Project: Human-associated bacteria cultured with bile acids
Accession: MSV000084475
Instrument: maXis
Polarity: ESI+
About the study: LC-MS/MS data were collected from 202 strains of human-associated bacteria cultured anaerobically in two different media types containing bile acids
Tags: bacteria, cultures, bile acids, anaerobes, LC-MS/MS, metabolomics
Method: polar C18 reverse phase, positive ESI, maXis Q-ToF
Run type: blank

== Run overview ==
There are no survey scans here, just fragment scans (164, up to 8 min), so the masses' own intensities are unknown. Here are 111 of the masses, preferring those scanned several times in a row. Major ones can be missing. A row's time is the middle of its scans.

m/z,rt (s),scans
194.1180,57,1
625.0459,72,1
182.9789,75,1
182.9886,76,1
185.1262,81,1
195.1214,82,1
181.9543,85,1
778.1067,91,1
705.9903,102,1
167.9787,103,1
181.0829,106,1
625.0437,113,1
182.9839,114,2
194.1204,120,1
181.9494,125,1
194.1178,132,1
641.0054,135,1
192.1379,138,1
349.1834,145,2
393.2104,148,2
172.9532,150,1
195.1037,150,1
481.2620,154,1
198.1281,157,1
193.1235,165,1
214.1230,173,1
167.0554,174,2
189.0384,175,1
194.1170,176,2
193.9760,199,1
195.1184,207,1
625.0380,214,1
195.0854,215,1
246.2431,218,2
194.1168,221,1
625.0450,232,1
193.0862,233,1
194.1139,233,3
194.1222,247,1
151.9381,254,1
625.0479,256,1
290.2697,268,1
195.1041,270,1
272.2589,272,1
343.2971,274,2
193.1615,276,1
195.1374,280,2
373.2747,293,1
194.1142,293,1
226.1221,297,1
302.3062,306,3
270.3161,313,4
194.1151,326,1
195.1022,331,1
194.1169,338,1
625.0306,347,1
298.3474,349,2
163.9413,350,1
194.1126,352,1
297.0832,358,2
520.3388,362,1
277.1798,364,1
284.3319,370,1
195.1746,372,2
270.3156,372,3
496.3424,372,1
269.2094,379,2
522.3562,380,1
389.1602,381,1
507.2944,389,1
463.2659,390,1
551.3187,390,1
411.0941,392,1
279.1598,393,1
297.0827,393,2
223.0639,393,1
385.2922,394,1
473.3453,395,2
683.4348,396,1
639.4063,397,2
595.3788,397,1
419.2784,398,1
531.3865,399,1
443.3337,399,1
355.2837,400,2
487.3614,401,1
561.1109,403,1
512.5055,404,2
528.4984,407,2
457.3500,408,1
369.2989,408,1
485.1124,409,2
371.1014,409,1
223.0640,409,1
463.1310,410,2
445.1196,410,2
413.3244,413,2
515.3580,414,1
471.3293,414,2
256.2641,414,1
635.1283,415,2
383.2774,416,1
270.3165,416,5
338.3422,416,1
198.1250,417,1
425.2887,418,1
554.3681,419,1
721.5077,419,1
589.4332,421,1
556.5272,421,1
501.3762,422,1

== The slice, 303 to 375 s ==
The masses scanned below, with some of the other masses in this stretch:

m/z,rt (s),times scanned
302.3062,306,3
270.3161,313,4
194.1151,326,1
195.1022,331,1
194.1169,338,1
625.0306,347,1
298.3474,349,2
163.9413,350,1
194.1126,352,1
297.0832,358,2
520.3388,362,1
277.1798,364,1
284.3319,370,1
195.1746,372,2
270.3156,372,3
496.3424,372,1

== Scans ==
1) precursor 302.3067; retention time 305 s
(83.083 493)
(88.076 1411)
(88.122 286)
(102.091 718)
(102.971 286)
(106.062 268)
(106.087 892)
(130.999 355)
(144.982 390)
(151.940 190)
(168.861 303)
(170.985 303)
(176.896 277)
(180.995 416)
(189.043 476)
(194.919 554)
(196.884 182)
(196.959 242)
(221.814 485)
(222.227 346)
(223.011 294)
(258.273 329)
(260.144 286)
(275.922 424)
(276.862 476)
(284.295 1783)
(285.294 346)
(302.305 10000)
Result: Ion formula probably C18H40NO2+.

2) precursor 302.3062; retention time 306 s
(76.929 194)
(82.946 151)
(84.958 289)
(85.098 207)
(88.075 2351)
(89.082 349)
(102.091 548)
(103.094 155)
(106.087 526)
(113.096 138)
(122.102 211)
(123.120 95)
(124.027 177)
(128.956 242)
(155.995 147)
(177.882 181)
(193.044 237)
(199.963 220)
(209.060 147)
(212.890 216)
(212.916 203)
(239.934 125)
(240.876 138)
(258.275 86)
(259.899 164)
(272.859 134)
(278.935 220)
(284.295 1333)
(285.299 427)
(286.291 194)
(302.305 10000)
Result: Ion formula C18H40NO2+; adduct and structure open.

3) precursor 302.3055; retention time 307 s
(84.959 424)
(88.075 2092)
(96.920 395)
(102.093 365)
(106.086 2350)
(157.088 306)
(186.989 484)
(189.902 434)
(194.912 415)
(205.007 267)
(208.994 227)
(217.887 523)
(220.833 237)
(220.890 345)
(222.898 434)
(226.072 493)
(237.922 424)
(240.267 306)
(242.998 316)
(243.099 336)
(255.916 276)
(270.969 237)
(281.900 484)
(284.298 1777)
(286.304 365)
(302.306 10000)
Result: Ion formula C18H40NO2+; adduct and structure open.

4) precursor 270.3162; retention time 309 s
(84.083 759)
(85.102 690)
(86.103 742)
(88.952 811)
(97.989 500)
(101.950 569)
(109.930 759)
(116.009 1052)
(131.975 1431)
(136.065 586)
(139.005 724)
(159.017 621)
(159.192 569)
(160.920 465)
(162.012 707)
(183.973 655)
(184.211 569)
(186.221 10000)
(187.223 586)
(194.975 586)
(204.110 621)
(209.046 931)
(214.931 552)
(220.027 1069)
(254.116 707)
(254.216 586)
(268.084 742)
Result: Ion formula probably C18H40N+. Estimated probability 0.87. Class: Organonitrogen compounds.
Peak assignments: 186.221: C12H28N+; 85.102: C6H13+

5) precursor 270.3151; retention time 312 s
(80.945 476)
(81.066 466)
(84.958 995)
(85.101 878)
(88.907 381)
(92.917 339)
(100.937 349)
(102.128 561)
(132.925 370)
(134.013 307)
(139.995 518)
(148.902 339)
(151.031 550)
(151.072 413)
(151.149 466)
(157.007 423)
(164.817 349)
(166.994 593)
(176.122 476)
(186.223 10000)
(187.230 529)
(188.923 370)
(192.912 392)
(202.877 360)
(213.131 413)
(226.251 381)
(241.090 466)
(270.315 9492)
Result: Ion formula probably C18H40N+. Estimated probability 0.87. Class: Organonitrogen compounds.
Peak assignments: 270.315: precursor; 186.223: C12H28N+; 102.128: C6H16N+; 85.101: C6H13+

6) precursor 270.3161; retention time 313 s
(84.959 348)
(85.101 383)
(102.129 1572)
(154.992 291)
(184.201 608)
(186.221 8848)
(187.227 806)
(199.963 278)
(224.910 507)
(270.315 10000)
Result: Ion formula C18H40N+; adduct and structure open. Estimated probability 0.91. Class: Organonitrogen compounds. This scan alone may not settle the call.
Peak assignments: 270.315: precursor; 186.221: C12H28N+; 85.101: C6H13+

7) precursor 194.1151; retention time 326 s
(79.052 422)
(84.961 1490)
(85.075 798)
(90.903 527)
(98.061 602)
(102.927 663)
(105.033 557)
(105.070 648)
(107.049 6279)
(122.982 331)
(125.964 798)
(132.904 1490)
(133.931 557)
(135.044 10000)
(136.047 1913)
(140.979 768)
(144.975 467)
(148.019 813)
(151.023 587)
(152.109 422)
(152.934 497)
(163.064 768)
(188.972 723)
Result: Small ions: 98.061 C5H8NO+, 85.075 C4H9N2+.

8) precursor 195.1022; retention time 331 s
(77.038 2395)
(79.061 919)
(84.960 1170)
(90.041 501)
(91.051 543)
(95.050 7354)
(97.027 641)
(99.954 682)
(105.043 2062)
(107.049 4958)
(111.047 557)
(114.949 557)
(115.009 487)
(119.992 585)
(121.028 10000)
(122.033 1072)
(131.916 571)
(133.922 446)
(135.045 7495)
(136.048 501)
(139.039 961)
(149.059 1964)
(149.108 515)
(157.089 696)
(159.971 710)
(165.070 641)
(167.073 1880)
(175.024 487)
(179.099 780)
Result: C11H15O3+; most likely C11H14O3 as [M+H]+. No structure assigned. This scan alone may not settle the call. Estimated probability 0.79.
Peak assignments: 149.059: C9H9O2+; 139.039: C7H7O3+; 135.045: C8H7O2+; 121.028: C7H5O2+; 107.049: C7H7O+; 77.038: C6H5+
Candidates for C11H14O3 [M+H]+, with the chance of each: Butyl paraben, CCCCOC(=O)c1ccc(O)cc1, p=0.15; Isobutyl 4-hydroxybenzoate, CC(C)COC(=O)c1ccc(O)cc1, p=0.05; none of these, p=0.80

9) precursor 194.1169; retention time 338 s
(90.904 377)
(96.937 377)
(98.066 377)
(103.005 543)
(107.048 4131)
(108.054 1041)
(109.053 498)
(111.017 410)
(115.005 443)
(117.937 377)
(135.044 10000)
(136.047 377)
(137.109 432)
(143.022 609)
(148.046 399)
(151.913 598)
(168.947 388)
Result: Ion formula C11H16NO2+; adduct and structure open. This scan alone may not settle the call. Estimated probability 0.97.
Peak assignments: 135.044: C8H7O2+
Candidates, with the chance of each: (4-carboxyphenyl)methyl-trimethylazanium, C[N+](C)(C)Cc1ccc(C(=O)O)cc1 as [M]+, p=0.13; 2-phenyl-2-(trimethylazaniumyl)acetate, C[N+](C)(C)C(C(=O)[O-])c1ccccc1 as [M+H]+, p=0.03; C[N+](C)(C)CC(=O)c1ccc(O)cc1 as [M]+ (in silico), p=0.03; none of these, p=0.81

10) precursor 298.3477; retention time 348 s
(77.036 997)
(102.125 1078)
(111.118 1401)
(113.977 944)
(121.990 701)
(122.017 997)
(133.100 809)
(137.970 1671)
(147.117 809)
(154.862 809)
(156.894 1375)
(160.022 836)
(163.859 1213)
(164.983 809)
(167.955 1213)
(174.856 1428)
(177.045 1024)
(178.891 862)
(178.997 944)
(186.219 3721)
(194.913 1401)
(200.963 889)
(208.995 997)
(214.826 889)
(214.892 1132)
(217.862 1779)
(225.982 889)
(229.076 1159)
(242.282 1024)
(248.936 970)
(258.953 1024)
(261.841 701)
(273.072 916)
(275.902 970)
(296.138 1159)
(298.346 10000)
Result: Ion formula probably C20H44N+. Much of the strong signal is not assigned to this ion.

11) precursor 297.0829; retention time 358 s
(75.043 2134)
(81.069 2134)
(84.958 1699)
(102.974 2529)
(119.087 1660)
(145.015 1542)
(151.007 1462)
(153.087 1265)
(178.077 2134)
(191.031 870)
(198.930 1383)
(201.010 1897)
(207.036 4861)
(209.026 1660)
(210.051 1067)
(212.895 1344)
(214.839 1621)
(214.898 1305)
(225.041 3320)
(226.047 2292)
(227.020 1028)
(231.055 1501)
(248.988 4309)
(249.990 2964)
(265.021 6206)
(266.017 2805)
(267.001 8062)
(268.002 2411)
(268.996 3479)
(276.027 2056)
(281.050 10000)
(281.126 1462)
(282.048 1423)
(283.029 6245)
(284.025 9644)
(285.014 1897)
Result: Likely siloxane background ion. This scan alone may not settle the call. Estimated probability 0.93.

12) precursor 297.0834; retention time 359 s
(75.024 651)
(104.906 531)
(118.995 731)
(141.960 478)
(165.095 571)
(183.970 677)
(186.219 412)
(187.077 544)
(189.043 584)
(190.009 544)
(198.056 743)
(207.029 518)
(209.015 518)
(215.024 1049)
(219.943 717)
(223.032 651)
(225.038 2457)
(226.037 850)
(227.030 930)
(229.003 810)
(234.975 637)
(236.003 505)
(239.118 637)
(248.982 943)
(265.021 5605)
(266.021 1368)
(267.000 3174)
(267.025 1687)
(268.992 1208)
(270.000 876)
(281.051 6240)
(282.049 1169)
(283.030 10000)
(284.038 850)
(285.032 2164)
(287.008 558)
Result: Likely siloxane background ion. This scan alone may not settle the call. Estimated probability 0.92.

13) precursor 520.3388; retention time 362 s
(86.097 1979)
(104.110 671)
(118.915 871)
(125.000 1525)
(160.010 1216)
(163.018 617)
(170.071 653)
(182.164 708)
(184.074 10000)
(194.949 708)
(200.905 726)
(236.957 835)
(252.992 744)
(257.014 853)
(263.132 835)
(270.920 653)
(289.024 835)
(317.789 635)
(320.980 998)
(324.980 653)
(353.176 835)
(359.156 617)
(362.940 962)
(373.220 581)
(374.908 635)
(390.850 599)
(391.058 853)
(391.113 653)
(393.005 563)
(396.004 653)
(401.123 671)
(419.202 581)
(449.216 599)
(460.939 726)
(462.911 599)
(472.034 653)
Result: Tentatively the lipid LPC 18:2 (C26H50NO7P, [M+H]+). Estimated probability 0.55.
Peak assignments: 184.074: C5H15NO4P+; 125.000: C2H6O4P+; 86.097: C5H12N+

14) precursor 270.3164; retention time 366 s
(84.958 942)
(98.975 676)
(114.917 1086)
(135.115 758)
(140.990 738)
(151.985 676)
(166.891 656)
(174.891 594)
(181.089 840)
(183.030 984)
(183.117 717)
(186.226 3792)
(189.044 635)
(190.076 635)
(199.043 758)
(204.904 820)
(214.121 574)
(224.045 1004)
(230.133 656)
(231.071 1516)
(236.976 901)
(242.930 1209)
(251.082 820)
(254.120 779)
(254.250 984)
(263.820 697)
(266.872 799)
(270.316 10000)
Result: Ion formula probably C18H40N+. This scan alone may not settle the call.

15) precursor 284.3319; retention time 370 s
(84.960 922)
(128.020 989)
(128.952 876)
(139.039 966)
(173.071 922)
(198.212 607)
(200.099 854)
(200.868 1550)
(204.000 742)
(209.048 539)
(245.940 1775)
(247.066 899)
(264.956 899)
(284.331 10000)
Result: Ion formula probably C19H42N+. This scan alone may not settle the call.

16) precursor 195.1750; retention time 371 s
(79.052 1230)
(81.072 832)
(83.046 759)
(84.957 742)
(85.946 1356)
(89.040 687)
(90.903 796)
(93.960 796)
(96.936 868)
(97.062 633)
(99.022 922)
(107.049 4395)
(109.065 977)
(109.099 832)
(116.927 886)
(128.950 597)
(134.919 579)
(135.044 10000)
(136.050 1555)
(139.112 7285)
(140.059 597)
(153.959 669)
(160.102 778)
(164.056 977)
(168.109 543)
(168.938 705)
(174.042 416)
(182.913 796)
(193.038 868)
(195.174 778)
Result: Ion formula C13H23O+; adduct and structure open. This scan alone may not settle the call.

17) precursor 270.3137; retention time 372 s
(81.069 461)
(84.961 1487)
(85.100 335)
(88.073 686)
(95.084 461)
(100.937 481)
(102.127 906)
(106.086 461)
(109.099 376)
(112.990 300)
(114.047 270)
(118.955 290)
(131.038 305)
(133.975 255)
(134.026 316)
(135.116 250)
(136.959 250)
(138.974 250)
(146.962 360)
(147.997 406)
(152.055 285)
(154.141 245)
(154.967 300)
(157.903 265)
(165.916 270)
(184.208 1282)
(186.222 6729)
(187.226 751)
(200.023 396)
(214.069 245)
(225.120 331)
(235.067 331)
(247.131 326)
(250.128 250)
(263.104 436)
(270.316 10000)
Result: Small ions: 102.127 C6H16N+.

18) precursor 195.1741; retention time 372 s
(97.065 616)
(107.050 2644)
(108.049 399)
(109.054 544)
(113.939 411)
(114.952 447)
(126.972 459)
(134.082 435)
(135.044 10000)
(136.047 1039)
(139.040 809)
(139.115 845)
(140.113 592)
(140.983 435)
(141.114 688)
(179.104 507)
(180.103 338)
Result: Ion formula C13H23O+; adduct and structure open. This scan alone may not settle the call. Much of the strong signal is not assigned to this ion.

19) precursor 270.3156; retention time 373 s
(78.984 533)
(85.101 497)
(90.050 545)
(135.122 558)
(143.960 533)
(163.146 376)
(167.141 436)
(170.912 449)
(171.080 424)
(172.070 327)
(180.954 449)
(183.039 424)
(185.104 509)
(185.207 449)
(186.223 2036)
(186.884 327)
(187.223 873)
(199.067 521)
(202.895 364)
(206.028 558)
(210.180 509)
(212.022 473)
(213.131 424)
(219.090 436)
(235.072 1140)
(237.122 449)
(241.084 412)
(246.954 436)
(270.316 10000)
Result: Ion formula probably C18H40N+.

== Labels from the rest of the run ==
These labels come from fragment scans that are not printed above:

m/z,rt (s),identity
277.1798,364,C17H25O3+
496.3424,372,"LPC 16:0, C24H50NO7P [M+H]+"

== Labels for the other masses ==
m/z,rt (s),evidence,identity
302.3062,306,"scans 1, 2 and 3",tentatively C18H40NO2+
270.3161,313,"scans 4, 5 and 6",tentatively C18H40N+
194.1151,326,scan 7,unlabelled
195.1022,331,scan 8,probably C11H14O3 [M+H]+
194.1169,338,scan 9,probably C11H16NO2+
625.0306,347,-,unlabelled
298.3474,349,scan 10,tentatively C20H44N+ (the spectrum may be mixed)
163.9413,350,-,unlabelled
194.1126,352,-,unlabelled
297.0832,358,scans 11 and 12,probably a siloxane background ion
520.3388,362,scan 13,"tentatively LPC 18:2, C26H50NO7P [M+H]+"
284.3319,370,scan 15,tentatively C19H42N+
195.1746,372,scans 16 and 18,probably C13H23O+
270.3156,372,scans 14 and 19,tentatively C18H40N+